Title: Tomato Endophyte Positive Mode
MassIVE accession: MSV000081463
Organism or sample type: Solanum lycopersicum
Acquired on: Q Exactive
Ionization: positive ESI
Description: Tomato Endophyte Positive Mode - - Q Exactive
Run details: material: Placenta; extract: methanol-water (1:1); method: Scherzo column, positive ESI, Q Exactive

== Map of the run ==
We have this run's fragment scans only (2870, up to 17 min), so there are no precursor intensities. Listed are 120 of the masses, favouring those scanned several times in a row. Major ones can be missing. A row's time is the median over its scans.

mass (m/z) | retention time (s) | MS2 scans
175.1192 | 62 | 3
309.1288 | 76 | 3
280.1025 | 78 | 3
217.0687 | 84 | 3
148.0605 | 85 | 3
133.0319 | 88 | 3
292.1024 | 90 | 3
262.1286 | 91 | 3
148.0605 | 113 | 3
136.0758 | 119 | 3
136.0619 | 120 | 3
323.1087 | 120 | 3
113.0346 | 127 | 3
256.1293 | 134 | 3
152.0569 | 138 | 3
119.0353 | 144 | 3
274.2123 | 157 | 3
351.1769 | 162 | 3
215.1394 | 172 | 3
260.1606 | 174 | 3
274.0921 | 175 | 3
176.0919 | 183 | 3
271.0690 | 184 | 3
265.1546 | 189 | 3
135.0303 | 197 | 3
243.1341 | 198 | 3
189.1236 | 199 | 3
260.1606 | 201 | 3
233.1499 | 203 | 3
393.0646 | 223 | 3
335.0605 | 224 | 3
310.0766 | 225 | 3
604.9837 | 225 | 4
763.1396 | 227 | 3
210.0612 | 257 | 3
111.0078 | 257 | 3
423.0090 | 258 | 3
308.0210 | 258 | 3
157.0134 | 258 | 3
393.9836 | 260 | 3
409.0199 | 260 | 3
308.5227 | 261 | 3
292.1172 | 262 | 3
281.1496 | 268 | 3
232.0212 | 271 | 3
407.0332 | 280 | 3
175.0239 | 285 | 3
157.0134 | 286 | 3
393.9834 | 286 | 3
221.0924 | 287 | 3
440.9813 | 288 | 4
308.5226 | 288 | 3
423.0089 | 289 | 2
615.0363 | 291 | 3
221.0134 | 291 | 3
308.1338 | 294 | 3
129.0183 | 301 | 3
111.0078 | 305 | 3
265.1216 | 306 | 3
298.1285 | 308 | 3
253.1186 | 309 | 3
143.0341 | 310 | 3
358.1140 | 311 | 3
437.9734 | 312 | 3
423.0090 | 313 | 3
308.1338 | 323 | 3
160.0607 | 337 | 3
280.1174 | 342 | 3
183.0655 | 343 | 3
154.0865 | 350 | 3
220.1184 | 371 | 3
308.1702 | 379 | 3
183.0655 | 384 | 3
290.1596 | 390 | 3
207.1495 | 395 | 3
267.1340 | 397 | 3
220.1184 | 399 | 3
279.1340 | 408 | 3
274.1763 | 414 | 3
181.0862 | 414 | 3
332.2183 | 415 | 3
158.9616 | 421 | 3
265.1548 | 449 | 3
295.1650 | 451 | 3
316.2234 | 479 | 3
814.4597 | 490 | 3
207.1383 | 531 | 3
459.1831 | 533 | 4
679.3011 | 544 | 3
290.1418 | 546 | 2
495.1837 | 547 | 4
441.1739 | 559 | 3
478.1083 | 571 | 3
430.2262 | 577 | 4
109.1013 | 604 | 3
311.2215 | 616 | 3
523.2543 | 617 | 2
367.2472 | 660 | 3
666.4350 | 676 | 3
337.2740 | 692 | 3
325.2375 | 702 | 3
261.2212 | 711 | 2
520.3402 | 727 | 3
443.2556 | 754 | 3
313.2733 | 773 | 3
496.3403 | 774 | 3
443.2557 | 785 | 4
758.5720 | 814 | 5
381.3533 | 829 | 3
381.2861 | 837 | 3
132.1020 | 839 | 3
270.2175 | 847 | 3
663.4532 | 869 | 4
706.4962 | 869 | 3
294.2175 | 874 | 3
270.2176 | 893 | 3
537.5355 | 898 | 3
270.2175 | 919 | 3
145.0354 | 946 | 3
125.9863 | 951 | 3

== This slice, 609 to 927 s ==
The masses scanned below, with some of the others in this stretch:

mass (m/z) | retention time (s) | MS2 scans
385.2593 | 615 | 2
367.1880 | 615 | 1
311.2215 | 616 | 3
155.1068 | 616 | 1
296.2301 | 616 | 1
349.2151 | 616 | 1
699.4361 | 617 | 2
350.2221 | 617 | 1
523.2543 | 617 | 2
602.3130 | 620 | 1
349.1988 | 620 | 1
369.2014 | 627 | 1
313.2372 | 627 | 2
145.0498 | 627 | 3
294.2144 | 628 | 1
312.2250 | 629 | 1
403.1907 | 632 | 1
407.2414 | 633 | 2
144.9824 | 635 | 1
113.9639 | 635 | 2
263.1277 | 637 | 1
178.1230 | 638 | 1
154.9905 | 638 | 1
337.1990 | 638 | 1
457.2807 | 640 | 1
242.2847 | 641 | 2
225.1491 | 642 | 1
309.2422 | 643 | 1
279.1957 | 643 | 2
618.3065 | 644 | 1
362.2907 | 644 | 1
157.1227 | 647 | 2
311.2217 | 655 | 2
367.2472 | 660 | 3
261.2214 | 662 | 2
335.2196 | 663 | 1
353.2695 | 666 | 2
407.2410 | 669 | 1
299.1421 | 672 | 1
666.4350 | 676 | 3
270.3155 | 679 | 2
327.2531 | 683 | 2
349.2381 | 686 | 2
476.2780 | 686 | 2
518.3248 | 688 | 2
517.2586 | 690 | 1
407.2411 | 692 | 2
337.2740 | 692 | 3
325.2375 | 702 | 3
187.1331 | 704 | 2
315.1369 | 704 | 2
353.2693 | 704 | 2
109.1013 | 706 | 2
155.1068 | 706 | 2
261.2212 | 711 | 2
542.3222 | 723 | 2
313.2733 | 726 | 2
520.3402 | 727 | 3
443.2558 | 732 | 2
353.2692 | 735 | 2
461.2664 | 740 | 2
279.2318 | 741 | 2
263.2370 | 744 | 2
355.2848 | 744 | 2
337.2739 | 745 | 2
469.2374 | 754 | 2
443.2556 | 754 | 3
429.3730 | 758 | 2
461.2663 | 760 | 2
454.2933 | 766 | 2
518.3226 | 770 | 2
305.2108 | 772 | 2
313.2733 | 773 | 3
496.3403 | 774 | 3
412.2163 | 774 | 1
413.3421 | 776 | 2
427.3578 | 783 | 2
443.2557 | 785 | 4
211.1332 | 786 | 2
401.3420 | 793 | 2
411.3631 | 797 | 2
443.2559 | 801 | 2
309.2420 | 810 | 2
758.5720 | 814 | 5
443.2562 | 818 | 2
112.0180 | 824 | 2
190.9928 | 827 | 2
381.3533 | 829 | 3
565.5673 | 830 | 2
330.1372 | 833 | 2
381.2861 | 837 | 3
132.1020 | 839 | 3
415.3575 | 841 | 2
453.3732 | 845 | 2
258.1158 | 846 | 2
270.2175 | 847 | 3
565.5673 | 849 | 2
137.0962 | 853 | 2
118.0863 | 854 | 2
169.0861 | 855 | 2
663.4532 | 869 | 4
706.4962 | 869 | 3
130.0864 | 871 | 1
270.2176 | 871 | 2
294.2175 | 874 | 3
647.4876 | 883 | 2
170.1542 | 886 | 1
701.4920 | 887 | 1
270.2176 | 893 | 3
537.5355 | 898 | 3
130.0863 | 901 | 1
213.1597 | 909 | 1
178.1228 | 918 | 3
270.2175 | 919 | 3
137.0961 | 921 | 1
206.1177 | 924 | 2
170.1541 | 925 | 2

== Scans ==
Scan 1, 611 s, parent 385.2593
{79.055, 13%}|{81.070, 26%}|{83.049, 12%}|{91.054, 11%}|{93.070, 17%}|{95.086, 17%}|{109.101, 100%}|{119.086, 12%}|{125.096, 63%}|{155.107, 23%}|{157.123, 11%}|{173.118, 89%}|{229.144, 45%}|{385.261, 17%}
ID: Likely formula C21H36O6 ([M+H]+, ion C21H37O6+).
Peak formulas, by exact mass:
- 385.261 C21H37O6+ (precursor)
- 229.144 C12H21O4+ (C9H16O2 lost)
- 173.118 C9H17O3+
- 157.123 C9H17O2+
- 155.107 C9H15O2+
- 125.096 C8H13O+
- 119.086 C9H11+
- 109.101 C8H13+
- 95.086 C7H11+
- 93.070 C7H9+
- 91.054 C7H7+
- 83.049 C5H7O+
- 81.070 C6H9+
- 79.055 C6H7+

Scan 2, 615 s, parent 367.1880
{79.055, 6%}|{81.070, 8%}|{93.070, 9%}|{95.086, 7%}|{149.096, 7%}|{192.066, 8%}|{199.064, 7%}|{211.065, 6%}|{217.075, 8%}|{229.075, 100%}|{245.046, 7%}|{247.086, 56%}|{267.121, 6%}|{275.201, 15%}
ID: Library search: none. No formula scored well. Low-mass fragments fit 149.096 C10H13O+, 95.086 C7H11+, 93.070 C7H9+, 81.070 C6H9+, 79.055 C6H7+.

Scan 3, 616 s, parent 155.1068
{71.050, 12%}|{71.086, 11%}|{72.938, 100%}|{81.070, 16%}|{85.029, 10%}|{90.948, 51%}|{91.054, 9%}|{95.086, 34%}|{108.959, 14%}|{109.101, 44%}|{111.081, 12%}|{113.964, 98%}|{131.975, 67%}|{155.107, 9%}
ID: Likely formula C9H14O2 ([M+H]+, ion C9H15O2+). Some main peaks are unassigned, so the spectrum may be mixed.

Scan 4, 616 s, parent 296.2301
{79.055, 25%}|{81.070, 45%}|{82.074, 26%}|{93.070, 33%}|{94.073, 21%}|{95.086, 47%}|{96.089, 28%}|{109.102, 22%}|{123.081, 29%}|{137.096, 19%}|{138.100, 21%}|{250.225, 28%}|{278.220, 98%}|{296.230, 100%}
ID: Composition C18H31O3+; not identified further. What was isolated is the M+1 isotope of that ion.

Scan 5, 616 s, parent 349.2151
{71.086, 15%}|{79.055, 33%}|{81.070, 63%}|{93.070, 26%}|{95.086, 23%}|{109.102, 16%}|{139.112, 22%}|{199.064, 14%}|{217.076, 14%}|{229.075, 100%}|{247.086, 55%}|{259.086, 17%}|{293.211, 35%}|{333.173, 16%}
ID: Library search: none. No formula scored well. Low-mass fragments fit 139.112 C9H15O+, 109.102 C8H13+, 95.086 C7H11+, 93.070 C7H9+, 81.070 C6H9+, 79.055 C6H7+, 71.086 C5H11+.

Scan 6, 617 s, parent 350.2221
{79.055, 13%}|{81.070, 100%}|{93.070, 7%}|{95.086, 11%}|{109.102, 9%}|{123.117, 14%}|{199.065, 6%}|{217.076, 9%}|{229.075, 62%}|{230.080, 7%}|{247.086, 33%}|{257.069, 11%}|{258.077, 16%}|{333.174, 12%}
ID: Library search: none. No formula scored well. Low-mass fragments fit 123.117 C9H15+, 109.102 C8H13+, 95.086 C7H11+, 93.070 C7H9+, 81.070 C6H9+, 79.055 C6H7+.

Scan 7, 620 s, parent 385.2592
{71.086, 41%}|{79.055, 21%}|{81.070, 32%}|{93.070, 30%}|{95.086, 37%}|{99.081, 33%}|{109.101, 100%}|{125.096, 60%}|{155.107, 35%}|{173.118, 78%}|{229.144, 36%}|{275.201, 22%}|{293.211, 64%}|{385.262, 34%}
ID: A weak lead: MG 18:3;O2, C21H36O6, [M+H]+.
Peak formulas, by exact mass:
- 385.262 C21H37O6+ (precursor)
- 293.211 C18H29O3+ (C3H8O3 lost)
- 275.201 C18H27O2+
- 229.144 C12H21O4+ (C9H16O2 lost)
- 173.118 C9H17O3+
- 155.107 C9H15O2+
- 125.096 C8H13O+
- 109.101 C8H13+
- 99.081 C6H11O+
- 95.086 C7H11+
- 93.070 C7H9+
- 81.070 C6H9+
- 79.055 C6H7+
- 71.086 C5H11+

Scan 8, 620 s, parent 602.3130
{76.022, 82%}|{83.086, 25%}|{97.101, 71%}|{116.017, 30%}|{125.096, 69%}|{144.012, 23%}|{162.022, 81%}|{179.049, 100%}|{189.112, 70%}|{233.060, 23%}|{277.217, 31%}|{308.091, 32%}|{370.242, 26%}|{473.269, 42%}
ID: Likely formula C28H47N3O9S ([M+H]+, ion C28H48N3O9S+). Likely class: Carboxylic acids and derivatives.
Peak formulas, by exact mass:
- 473.269 C23H41N2O6S+ (C5H7NO3 lost)
- 370.242 C20H36NO3S+
- 277.217 C18H29O2+
- 189.112 C9H17O4+
- 162.022 C5H8NO3S+
- 144.012 C5H6NO2S+
- 125.096 C8H13O+
- 116.017 C4H6NOS+
- 97.101 C7H13+
- 83.086 C6H11+
- 76.022 C2H6NS+

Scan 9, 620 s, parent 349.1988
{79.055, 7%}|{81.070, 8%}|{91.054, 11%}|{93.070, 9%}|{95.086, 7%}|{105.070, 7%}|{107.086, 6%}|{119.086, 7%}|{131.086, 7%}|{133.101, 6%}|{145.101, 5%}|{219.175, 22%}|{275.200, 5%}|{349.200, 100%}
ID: Best ion formula, uncertain: C18H30NaO5+. This scan alone may not settle the call.
Peak formulas, by exact mass:
- 349.200 C18H30NaO5+ (precursor)
- 275.200 C18H27O2+
- 219.175 C15H23O+ (C3H7NaO4 lost)
- 145.101 C11H13+
- 133.101 C10H13+
- 131.086 C10H11+
- 119.086 C9H11+
- 107.086 C8H11+
- 105.070 C8H9+
- 95.086 C7H11+
- 93.070 C7H9+
- 91.054 C7H7+
- 81.070 C6H9+
- 79.055 C6H7+

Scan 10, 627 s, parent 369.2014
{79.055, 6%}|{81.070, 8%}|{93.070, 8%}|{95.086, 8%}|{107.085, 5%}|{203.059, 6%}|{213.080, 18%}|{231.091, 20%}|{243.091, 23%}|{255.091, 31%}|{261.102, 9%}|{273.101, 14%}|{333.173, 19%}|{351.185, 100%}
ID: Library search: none. No formula scored well. Low-mass fragments fit 107.085 C8H11+, 95.086 C7H11+, 93.070 C7H9+, 81.070 C6H9+, 79.055 C6H7+.

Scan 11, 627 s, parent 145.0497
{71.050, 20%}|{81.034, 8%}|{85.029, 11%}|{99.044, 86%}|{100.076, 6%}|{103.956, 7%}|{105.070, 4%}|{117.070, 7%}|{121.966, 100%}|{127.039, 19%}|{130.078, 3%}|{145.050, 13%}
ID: Composition C6H9O4+; not identified further.
Peak formulas, by exact mass:
- 145.050 C6H9O4+ (precursor)
- 127.039 C6H7O3+ (H2O lost)
- 99.044 C5H7O2+ (CH2O2 lost)
- 85.029 C4H5O2+ (C2H4O2 lost)
- 81.034 C5H5O+ (CH2O2 + H2O lost)
- 71.050 C4H7O+ (C2H2O3 lost)

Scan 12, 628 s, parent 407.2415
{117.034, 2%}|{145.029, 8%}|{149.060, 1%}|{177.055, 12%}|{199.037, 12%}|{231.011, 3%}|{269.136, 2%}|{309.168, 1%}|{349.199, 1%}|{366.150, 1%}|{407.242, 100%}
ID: Best ion formula, uncertain: C21H36NaO6+. This scan alone may not settle the call.
Peak formulas, by exact mass:
- 407.242 C21H36NaO6+ (precursor)
- 349.199 C18H30NaO5+ (C3H6O lost)
- 309.168 C15H26NaO5+ (C6H10O lost)
- 269.136 C12H22NaO5+ (C9H14O lost)
- 177.055 C10H9O3+
- 149.060 C9H9O2+
- 145.029 C9H5O2+
- 117.034 C8H5O+

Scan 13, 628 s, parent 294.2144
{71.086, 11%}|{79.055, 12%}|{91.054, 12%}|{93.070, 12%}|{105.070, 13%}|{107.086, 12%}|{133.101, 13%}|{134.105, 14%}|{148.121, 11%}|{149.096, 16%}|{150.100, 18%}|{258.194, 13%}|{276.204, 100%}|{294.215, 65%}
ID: Composition C18H29O3+; not identified further. What was isolated is the M+1 isotope of that ion.

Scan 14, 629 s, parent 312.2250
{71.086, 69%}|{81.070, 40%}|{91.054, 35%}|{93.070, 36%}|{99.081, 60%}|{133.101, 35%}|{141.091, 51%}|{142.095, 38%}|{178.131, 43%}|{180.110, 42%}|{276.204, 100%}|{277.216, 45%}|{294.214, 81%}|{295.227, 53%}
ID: Composition C18H31O4+; not identified further. What was isolated is the M+1 isotope of that ion.

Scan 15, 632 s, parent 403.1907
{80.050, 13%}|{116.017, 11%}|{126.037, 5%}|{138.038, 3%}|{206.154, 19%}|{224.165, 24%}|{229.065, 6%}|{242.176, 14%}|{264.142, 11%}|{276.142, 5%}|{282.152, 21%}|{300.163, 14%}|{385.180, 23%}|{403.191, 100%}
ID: Best ion formula, uncertain: C18H31N2O6S+.
Peak formulas, by exact mass:
- 403.191 C18H31N2O6S+ (precursor)
- 385.180 C18H29N2O5S+ (H2O lost)
- 300.163 C15H26NO3S+ (C3H5NO3 lost)
- 282.152 C15H24NO2S+ (C3H7NO4 lost)
- 276.142 C16H22NOS+
- 264.142 C15H22NOS+ (C3H9NO5 lost)
- 242.176 C13H24NO3+ (C5H7NO3S lost)
- 229.065 C9H13N2O3S+ (C9H18O3 lost)
- 224.165 C13H22NO2+ (C5H9NO4S lost)
- 206.154 C13H20NO+ (C5H11NO5S lost)
- 138.038 C7H8NS+
- 126.037 C6H8NS+
- 116.017 C4H6NOS+
- 80.050 C5H6N+

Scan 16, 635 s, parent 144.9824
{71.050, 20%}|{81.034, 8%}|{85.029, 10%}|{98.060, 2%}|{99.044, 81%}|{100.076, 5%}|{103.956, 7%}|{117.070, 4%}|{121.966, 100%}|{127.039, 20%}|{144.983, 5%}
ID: Likely inorganic or metal-containing ion. This scan alone may not settle the call.

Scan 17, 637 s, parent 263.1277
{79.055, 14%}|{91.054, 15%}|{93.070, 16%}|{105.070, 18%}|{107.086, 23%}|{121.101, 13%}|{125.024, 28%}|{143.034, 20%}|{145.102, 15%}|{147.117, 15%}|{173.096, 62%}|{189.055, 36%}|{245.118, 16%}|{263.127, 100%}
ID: Best ion formula, uncertain: C15H19O4+. This spectrum alone may not be enough to confirm it.
Peak formulas, by exact mass:
- 263.127 C15H19O4+ (precursor)
- 245.118 C15H17O3+ (H2O lost)
- 189.055 C11H9O3+ (C4H10O lost)
- 173.096 C12H13O+ (C3H6O3 lost)
- 147.117 C11H15+ (C4H4O4 lost)
- 145.102 C11H13+ (C4H6O4 lost)
- 143.034 C6H7O4+ (C9H12 lost)
- 125.024 C6H5O3+ (C9H14O lost)
- 121.101 C9H13+ (C6H6O4 lost)
- 107.086 C8H11+ (C7H8O4 lost)
- 105.070 C8H9+ (C7H10O4 lost)
- 93.070 C7H9+ (C8H10O4 lost)
- 91.054 C7H7+ (C8H12O4 lost)
- 79.055 C6H7+ (C9H12O4 lost)

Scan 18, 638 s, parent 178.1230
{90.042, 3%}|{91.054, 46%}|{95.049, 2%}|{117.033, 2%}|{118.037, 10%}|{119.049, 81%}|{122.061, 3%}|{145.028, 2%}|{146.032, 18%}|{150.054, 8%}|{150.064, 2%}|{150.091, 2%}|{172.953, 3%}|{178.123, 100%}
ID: Composition C11H16NO+; not identified further. This scan alone may not settle the call.
Peak formulas, by exact mass:
- 178.123 C11H16NO+ (precursor)
- 119.049 C8H7O+ (C3H9N lost)
- 91.054 C7H7+ (C4H9NO lost)
Ranked candidates for C11H16NO [M]+:
- [(E)-2-(4-hydroxyphenyl)ethenyl]-trimethylazanium, C[N+](C)(C)C=Cc1ccc(O)cc1, p=0.11
- trimethyl(phenacyl)azanium, C[N+](C)(C)CC(=O)c1ccccc1, p=0.09
- trimethyl-(4-methylbenzoyl)azanium, Cc1ccc(C(=O)[N+](C)(C)C)cc1, p=0.05
- (2-formylphenyl)methyl-trimethylazanium, C[N+](C)(C)Cc1ccccc1C=O, p=0.05
- none of these, p=0.70

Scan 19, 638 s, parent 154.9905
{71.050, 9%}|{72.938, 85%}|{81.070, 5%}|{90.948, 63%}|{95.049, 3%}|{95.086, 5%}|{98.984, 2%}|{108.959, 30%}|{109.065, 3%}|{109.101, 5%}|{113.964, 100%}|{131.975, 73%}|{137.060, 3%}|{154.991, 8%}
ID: Likely inorganic or metal-containing ion.

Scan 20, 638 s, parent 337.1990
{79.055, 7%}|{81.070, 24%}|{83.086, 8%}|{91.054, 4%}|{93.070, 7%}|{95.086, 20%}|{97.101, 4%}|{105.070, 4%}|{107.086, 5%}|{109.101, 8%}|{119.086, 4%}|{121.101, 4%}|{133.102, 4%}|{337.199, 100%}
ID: Best ion formula, uncertain: C17H30NaO5+.
Peak formulas, by exact mass:
- 337.199 C17H30NaO5+ (precursor)
- 133.102 C10H13+
- 121.101 C9H13+
- 119.086 C9H11+
- 109.101 C8H13+
- 107.086 C8H11+
- 105.070 C8H9+
- 97.101 C7H13+
- 95.086 C7H11+
- 93.070 C7H9+
- 91.054 C7H7+
- 83.086 C6H11+
- 81.070 C6H9+
- 79.055 C6H7+

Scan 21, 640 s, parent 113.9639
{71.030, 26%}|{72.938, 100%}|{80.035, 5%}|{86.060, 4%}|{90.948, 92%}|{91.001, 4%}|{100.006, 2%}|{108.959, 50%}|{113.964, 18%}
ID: Probably not a sample metabolite as such: iron adduct ion, FeC2H4NO+.

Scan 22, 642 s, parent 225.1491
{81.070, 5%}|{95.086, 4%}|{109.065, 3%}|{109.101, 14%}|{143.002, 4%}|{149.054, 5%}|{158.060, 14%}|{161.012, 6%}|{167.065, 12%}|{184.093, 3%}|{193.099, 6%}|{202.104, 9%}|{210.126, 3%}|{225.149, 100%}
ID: Likely formula C13H20O3 ([M+H]+, ion C13H21O3+).

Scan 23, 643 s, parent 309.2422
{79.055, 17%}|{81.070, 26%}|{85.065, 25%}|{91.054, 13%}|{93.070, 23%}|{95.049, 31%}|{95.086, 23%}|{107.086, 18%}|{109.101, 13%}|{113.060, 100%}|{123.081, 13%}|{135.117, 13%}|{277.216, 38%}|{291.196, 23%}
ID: Composition C19H33O3+; not identified further. This scan alone may not settle the call.
Peak formulas, by exact mass:
- 277.216 C18H29O2+ (CH4O lost)
- 135.117 C10H15+ (C9H18O3 lost)
- 123.081 C8H11O+ (C11H22O2 lost)
- 113.060 C6H9O2+ (C13H24O lost)
- 109.101 C8H13+
- 107.086 C8H11+
- 95.086 C7H11+
- 95.049 C6H7O+
- 93.070 C7H9+
- 91.054 C7H7+
- 85.065 C5H9O+
- 81.070 C6H9+
- 79.055 C6H7+

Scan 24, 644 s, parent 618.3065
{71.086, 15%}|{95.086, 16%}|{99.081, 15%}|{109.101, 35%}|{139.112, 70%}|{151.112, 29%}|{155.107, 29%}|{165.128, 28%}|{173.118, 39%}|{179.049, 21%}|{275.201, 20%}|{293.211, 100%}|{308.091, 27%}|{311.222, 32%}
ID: Best ion formula, uncertain: C28H48N3O10S+. Likely class: Carboxylic acids and derivatives.
Peak formulas, by exact mass:
- 311.222 C18H31O4+
- 293.211 C18H29O3+
- 275.201 C18H27O2+
- 173.118 C9H17O3+
- 165.128 C11H17O+
- 155.107 C9H15O2+
- 151.112 C10H15O+
- 139.112 C9H15O+
- 109.101 C8H13+
- 99.081 C6H11O+
- 95.086 C7H11+
- 71.086 C5H11+

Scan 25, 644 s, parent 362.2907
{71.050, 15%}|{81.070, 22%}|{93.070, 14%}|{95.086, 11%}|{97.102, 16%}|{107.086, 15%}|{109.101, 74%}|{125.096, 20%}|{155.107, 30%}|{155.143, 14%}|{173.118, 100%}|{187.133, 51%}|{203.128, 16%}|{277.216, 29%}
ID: Likely formula C19H36O5 ([M+NH4]+, ion C19H40NO5+).
Peak formulas, by exact mass:
- 277.216 C18H29O2+
- 203.128 C10H19O4+ (C9H21NO lost)
- 187.133 C10H19O3+ (C9H21NO2 lost)
- 173.118 C9H17O3+ (C10H23NO2 lost)
- 155.143 C10H19O+
- 155.107 C9H15O2+
- 125.096 C8H13O+
- 109.101 C8H13+
- 107.086 C8H11+
- 97.102 C7H13+
- 95.086 C7H11+
- 93.070 C7H9+
- 81.070 C6H9+
- 71.050 C4H7O+

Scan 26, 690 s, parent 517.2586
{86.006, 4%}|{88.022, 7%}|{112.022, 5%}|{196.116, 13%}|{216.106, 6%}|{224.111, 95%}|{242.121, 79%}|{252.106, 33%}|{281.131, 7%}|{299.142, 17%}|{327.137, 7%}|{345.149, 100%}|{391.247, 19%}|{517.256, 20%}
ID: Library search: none. Formula candidates: C24H41N2O8S+ 0.34.

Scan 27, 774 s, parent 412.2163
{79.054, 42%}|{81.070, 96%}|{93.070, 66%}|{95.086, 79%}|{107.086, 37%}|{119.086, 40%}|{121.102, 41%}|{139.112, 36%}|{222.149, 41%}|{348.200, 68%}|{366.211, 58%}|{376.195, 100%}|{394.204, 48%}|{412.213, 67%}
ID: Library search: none. Formula candidates: C21H34NO5S+ 0.73. Under C21H34NO5S+: peaks explained: 394.204 C21H32NO4S+, 376.195 C21H30NO3S+, 366.211 C20H32NO3S+, 348.200 C20H30NO2S+, 222.149 C13H20NO2+, 139.112 C9H15O+, 121.102 C9H13+, 119.086 C9H11+, 107.086 C8H11+, 95.086 C7H11+, 93.070 C7H9+, 81.070 C6H9+, 79.054 C6H7+. Precursor loses 2 H2O to 376.195, CH2O2 to 366.211, CH2O2 + H2O to 348.200.

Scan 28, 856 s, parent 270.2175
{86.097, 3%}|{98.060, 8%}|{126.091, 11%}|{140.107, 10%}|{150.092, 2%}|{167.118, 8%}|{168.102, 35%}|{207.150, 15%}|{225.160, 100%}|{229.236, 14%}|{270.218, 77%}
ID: Likely formula C14H27N3O2 ([M+H]+, ion C14H28N3O2+).
Peak formulas, by exact mass:
- 270.218 C14H28N3O2+ (precursor)
- 225.160 C12H21N2O2+ (C2H7N lost)
- 207.150 C12H19N2O+
- 168.102 C9H14NO2+ (C5H14N2 lost)
- 167.118 C9H15N2O+ (C5H13NO lost)
- 140.107 C8H14NO+ (C6H14N2O lost)
- 126.091 C7H12NO+ (C7H16N2O lost)
- 98.060 C5H8NO+ (C9H20N2O lost)

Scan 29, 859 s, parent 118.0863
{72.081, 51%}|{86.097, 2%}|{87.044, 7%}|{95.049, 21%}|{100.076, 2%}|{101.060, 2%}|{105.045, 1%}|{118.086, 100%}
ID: Composition C5H12NO2+; not identified further.
Peak formulas, by exact mass:
- 118.086 C5H12NO2+ (precursor)
- 101.060 C5H9O2+ (NH3 lost)
- 100.076 C5H10NO+ (H2O lost)
- 87.044 C4H7O2+ (CH5N lost)
- 72.081 C4H10N+ (CH2O2 lost)

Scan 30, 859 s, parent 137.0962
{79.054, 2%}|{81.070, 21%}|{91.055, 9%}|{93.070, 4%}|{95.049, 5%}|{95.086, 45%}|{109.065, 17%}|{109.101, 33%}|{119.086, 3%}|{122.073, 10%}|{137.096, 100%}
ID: Composition C9H13O+; not identified further.
Peak formulas, by exact mass:
- 137.096 C9H13O+ (precursor)
- 122.073 C8H10O+•
- 119.086 C9H11+ (H2O lost)
- 109.101 C8H13+ (CO lost)
- 109.065 C7H9O+ (C2H4 lost)
- 95.086 C7H11+ (C2H2O lost)
- 95.049 C6H7O+ (C3H6 lost)
- 93.070 C7H9+ (C2H4O lost)
- 91.055 C7H7+ (C2H6O lost)
- 81.070 C6H9+ (C3H4O lost)
- 79.054 C6H7+ (C3H6O lost)
Ranked candidates for C9H12O [M+H]+:
- 4-Ethyl-2-methylphenol, CCc1ccc(O)c(C)c1, p=0.05
- 2-Ethyl-6-methylphenol, CCc1cccc(C)c1O, p=0.04
- Cc1ccc(C(C)O)cc1, p=0.04
- 2-Ethyl-4-methylphenol, CCc1cc(C)ccc1O, p=0.03
- none of these, p=0.84

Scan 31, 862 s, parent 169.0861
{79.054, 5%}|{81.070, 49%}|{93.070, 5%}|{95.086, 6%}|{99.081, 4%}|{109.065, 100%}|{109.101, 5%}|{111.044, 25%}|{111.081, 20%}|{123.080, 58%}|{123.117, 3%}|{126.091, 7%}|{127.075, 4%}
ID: Likely formula C9H12O3 ([M+H]+, ion C9H13O3+).
Peak formulas, by exact mass:
- 123.080 C8H11O+ (CH2O2 lost)
- 111.081 C7H11O+ (C2H2O2 lost)
- 111.044 C6H7O2+ (C3H6O lost)
- 109.065 C7H9O+ (C2H4O2 lost)
- 95.086 C7H11+ (C2H2O3 lost)
- 93.070 C7H9+ (C2H4O3 lost)
- 81.070 C6H9+ (C3H4O3 lost)
- 79.054 C6H7+ (C3H6O3 lost)
Ranked candidates for C9H12O3 [M+H]+:
- 3-methyl-2-(3-oxobutyl)-2H-furan-5-one, CC(=O)CCC1OC(=O)C=C1C, p=0.40
- 3,5-dimethyl-5-(2-oxopropyl)furan-2-one, CC(=O)CC1(C)C=C(C)C(=O)O1, p=0.10
- CC(=O)CCC1=C(C)COC1=O (in silico), p=0.05
- none of these, p=0.45

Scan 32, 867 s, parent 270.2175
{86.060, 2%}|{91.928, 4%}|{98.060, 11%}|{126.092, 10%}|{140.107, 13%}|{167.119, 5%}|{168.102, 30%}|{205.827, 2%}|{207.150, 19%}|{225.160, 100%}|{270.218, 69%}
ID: Likely formula C14H27N3O2 ([M+H]+, ion C14H28N3O2+).
Peak formulas, by exact mass:
- 270.218 C14H28N3O2+ (precursor)
- 225.160 C12H21N2O2+ (C2H7N lost)
- 207.150 C12H19N2O+
- 168.102 C9H14NO2+ (C5H14N2 lost)
- 167.119 C9H15N2O+ (C5H13NO lost)
- 140.107 C8H14NO+ (C6H14N2O lost)
- 126.092 C7H12NO+ (C7H16N2O lost)
- 98.060 C5H8NO+ (C9H20N2O lost)

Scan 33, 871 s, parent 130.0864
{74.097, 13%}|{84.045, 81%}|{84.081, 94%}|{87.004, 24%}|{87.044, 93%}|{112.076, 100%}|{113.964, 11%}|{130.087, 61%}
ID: Likely formula C6H11NO2 ([M+H]+, ion C6H12NO2+).
Peak formulas, by exact mass:
- 130.087 C6H12NO2+ (precursor)
- 112.076 C6H10NO+ (H2O lost)
- 87.044 C4H7O2+ (C2H5N lost)
- 84.081 C5H10N+ (CH2O2 lost)
- 84.045 C4H6NO+ (C2H6O lost)
- 74.097 C4H12N+ (C2O2 lost)

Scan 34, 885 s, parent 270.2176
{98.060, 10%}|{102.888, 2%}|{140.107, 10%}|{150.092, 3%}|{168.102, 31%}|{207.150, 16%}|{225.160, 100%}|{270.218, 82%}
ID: Likely formula C14H27N3O2 ([M+H]+, ion C14H28N3O2+).
Peak formulas, by exact mass:
- 270.218 C14H28N3O2+ (precursor)
- 225.160 C12H21N2O2+ (C2H7N lost)
- 207.150 C12H19N2O+
- 168.102 C9H14NO2+ (C5H14N2 lost)
- 140.107 C8H14NO+ (C6H14N2O lost)
- 98.060 C5H8NO+ (C9H20N2O lost)

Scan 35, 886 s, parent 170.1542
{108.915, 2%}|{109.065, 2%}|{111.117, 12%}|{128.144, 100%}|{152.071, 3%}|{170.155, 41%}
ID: Likely formula C10H19NO ([M+H]+, ion C10H20NO+).
Peak formulas, by exact mass:
- 170.155 C10H20NO+ (precursor)
- 128.144 C8H18N+ (C2H2O lost)
- 111.117 C8H15+ (C2H5NO lost)

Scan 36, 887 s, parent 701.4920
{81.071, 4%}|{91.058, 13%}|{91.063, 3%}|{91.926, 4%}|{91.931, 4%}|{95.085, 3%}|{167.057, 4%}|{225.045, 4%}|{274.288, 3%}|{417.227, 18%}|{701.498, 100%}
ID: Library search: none. No formula scored well. Low-mass fragments fit 95.085 C7H11+, 81.071 C6H9+.

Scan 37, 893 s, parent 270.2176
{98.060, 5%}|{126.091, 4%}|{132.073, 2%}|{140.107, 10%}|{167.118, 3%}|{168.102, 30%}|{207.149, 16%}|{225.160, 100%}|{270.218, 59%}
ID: Likely formula C14H27N3O2 ([M+H]+, ion C14H28N3O2+).
Peak formulas, by exact mass:
- 270.218 C14H28N3O2+ (precursor)
- 225.160 C12H21N2O2+ (C2H7N lost)
- 207.149 C12H19N2O+
- 168.102 C9H14NO2+ (C5H14N2 lost)
- 140.107 C8H14NO+ (C6H14N2O lost)
- 98.060 C5H8NO+ (C9H20N2O lost)

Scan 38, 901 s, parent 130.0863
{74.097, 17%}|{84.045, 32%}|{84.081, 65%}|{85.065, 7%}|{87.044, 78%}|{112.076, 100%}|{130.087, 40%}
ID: Likely formula C6H11NO2 ([M+H]+, ion C6H12NO2+).
Peak formulas, by exact mass:
- 130.087 C6H12NO2+ (precursor)
- 112.076 C6H10NO+ (H2O lost)
- 87.044 C4H7O2+ (C2H5N lost)
- 85.065 C5H9O+ (CH3NO lost)
- 84.081 C5H10N+ (CH2O2 lost)
- 84.045 C4H6NO+ (C2H6O lost)
- 74.097 C4H12N+ (C2O2 lost)

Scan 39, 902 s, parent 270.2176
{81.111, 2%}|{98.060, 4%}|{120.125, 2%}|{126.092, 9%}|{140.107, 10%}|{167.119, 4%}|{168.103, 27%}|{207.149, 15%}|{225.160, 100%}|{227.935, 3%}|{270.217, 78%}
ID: Likely formula C14H27N3O2 ([M+H]+, ion C14H28N3O2+).
Peak formulas, by exact mass:
- 270.217 C14H28N3O2+ (precursor)
- 225.160 C12H21N2O2+ (C2H7N lost)
- 207.149 C12H19N2O+
- 168.103 C9H14NO2+ (C5H14N2 lost)
- 140.107 C8H14NO+ (C6H14N2O lost)
- 126.092 C7H12NO+ (C7H16N2O lost)
- 98.060 C5H8NO+ (C9H20N2O lost)

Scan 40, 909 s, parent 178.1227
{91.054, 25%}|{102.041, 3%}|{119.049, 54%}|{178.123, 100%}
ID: Composition C11H16NO+; not identified further.
Peak formulas, by exact mass:
- 178.123 C11H16NO+ (precursor)
- 119.049 C8H7O+ (C3H9N lost)
- 91.054 C7H7+ (C4H9NO lost)

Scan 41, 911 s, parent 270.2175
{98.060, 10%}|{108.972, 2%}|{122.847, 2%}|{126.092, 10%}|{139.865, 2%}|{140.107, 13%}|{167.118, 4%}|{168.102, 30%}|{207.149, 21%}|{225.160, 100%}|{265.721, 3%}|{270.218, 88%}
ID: Likely formula C14H27N3O2 ([M+H]+, ion C14H28N3O2+).
Peak formulas, by exact mass:
- 270.218 C14H28N3O2+ (precursor)
- 225.160 C12H21N2O2+ (C2H7N lost)
- 207.149 C12H19N2O+
- 168.102 C9H14NO2+ (C5H14N2 lost)
- 167.118 C9H15N2O+ (C5H13NO lost)
- 140.107 C8H14NO+ (C6H14N2O lost)
- 126.092 C7H12NO+ (C7H16N2O lost)
- 98.060 C5H8NO+ (C9H20N2O lost)

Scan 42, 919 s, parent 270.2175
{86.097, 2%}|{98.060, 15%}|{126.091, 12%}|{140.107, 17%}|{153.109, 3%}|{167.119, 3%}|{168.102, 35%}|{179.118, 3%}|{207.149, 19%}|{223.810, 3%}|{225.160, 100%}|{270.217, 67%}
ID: Likely formula C14H27N3O2 ([M+H]+, ion C14H28N3O2+).
Peak formulas, by exact mass:
- 270.217 C14H28N3O2+ (precursor)
- 225.160 C12H21N2O2+ (C2H7N lost)
- 207.149 C12H19N2O+
- 168.102 C9H14NO2+ (C5H14N2 lost)
- 140.107 C8H14NO+ (C6H14N2O lost)
- 126.091 C7H12NO+ (C7H16N2O lost)
- 98.060 C5H8NO+ (C9H20N2O lost)

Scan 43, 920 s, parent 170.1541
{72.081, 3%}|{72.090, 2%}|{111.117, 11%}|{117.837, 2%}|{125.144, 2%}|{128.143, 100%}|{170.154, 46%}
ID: Likely formula C10H19NO ([M+H]+, ion C10H20NO+).
Peak formulas, by exact mass:
- 170.154 C10H20NO+ (precursor)
- 128.143 C8H18N+ (C2H2O lost)
- 111.117 C8H15+ (C2H5NO lost)

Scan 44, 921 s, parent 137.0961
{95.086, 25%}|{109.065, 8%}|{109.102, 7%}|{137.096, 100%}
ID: Composition C9H13O+; not identified further.
Peak formulas, by exact mass:
- 137.096 C9H13O+ (precursor)
- 109.102 C8H13+ (CO lost)
- 109.065 C7H9O+ (C2H4 lost)
- 95.086 C7H11+ (C2H2O lost)

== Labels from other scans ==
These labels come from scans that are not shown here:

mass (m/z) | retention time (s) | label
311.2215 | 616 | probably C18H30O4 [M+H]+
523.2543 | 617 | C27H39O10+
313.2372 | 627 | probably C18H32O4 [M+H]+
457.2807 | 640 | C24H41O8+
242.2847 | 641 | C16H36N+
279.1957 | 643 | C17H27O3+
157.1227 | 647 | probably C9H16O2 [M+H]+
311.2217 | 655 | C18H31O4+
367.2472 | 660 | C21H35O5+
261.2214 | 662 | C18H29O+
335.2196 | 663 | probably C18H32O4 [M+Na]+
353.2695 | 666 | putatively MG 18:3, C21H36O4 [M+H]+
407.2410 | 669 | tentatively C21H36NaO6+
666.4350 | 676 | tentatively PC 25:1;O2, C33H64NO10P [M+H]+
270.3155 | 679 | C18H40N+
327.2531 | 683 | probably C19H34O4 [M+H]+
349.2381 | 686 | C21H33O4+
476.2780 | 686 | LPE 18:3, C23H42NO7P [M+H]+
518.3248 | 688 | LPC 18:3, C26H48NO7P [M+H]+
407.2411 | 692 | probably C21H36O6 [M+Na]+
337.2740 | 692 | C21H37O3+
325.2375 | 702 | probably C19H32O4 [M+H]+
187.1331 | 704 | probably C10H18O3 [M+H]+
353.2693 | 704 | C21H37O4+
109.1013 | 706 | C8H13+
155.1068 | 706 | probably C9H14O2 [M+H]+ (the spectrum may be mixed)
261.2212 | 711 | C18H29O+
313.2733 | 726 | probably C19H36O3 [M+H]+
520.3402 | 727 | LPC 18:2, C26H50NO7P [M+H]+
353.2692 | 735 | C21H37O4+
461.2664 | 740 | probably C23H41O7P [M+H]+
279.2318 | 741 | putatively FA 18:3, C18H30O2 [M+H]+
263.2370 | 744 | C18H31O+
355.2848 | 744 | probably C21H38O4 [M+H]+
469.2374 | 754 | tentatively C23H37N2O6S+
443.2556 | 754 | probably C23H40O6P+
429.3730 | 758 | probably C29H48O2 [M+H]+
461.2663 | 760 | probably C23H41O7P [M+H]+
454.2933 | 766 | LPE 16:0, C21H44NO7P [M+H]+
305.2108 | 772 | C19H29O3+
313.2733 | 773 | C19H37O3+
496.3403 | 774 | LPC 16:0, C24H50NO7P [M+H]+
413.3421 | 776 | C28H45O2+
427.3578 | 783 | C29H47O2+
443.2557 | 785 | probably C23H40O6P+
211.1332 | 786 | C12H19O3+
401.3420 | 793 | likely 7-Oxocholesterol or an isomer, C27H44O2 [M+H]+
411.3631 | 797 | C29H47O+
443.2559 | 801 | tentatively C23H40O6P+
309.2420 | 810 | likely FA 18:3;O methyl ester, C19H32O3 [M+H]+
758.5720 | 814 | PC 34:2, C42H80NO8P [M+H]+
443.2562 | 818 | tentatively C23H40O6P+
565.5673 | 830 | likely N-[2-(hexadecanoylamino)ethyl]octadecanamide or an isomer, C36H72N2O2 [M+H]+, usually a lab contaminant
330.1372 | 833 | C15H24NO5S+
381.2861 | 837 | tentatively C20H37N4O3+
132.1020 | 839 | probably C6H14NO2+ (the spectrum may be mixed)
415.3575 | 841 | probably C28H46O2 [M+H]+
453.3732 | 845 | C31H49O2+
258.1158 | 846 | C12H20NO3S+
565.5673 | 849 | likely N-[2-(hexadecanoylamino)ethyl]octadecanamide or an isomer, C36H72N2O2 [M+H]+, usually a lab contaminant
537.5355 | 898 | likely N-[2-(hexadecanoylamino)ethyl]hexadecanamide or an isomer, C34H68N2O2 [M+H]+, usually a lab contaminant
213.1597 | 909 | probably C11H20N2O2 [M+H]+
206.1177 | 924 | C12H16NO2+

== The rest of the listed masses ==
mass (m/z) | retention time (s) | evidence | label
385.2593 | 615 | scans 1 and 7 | tentatively MG 18:3;O2, C21H36O6 [M+H]+
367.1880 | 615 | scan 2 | no label
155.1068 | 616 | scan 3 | probably C9H14O2 [M+H]+ (the spectrum may be mixed)
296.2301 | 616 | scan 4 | perhaps an isotope peak of C18H31O3+
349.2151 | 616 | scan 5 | no label
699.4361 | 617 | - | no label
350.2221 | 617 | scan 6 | no label
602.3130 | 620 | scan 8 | probably C28H47N3O9S [M+H]+
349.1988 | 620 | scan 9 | tentatively C18H30NaO5+
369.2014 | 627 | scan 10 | no label
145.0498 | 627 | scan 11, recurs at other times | C6H9O4+ (perhaps background, or a peak's tail)
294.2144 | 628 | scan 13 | perhaps an isotope peak of C18H29O3+
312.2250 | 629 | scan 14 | perhaps an isotope peak of C18H31O4+
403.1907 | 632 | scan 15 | tentatively C18H31N2O6S+
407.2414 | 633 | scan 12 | tentatively C21H36NaO6+
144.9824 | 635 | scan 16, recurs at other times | probably an inorganic or metal-containing ion (perhaps background, or a peak's tail)
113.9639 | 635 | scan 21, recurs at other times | probably an iron adduct ion (perhaps background, or a peak's tail)
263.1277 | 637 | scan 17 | tentatively C15H19O4+
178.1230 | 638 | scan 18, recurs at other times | probably C11H16NO+ (perhaps background, or a peak's tail)
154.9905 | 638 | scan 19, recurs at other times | probably an inorganic or metal-containing ion (perhaps background, or a peak's tail)
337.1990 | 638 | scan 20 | tentatively C17H30NaO5+
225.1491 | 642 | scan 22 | probably C13H20O3 [M+H]+
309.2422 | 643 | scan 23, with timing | probably [M+H-2H2O]+ of the molecule that gives 362.2907 (C19H36O5)
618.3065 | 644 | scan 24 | tentatively C28H48N3O10S+
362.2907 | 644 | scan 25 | probably C19H36O5 [M+NH4]+
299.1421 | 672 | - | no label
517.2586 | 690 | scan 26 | no label
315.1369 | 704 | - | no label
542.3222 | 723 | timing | probably [M+Na]+ of the molecule that gives 520.3402 (LPC 18:2)
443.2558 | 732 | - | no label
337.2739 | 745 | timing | probably [M+H-H2O]+ of the molecule that gives 355.2848 (C21H38O4)
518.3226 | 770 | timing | probably [M+Na]+ of the molecule that gives 496.3403 (LPC 16:0)
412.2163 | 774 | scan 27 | no label
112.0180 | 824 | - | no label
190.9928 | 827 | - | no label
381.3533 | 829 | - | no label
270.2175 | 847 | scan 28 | probably C14H27N3O2 [M+H]+
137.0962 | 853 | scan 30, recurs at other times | C9H13O+ (perhaps background, or a peak's tail)
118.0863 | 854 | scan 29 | C5H12NO2+
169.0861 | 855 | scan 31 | probably C9H12O3 [M+H]+
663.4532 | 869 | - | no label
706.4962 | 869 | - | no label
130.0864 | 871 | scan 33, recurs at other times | probably C6H11NO2 [M+H]+ (perhaps background, or a peak's tail)
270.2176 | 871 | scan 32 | probably C14H27N3O2 [M+H]+
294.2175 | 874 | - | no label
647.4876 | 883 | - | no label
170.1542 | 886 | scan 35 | probably C10H19NO [M+H]+
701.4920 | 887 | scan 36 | no label
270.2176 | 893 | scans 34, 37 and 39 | probably C14H27N3O2 [M+H]+
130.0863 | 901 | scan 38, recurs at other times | probably C6H11NO2 [M+H]+ (perhaps background, or a peak's tail)
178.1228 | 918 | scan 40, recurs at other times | C11H16NO+ (perhaps background, or a peak's tail)
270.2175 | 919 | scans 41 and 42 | probably C14H27N3O2 [M+H]+
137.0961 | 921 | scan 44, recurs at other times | C9H13O+ (perhaps background, or a peak's tail)
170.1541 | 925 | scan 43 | probably C10H19NO [M+H]+

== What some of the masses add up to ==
- At 644 s, 2 masses probably come from one molecule, C19H36O5: 362.2907 [M+NH4]+ and 309.2422 [M+H-2H2O]+.
- At 727 s, 2 masses probably come from one molecule, LPC 18:2 (C26H50NO7P): 520.3402 [M+H]+ and 542.3222 [M+Na]+.
- At 744 s, 2 masses probably come from one molecule, C21H38O4: 355.2848 [M+H]+ and 337.2739 [M+H-H2O]+.
- At 774 s, 2 masses probably come from one molecule, LPC 16:0 (C24H50NO7P): 496.3403 [M+H]+ and 518.3226 [M+Na]+.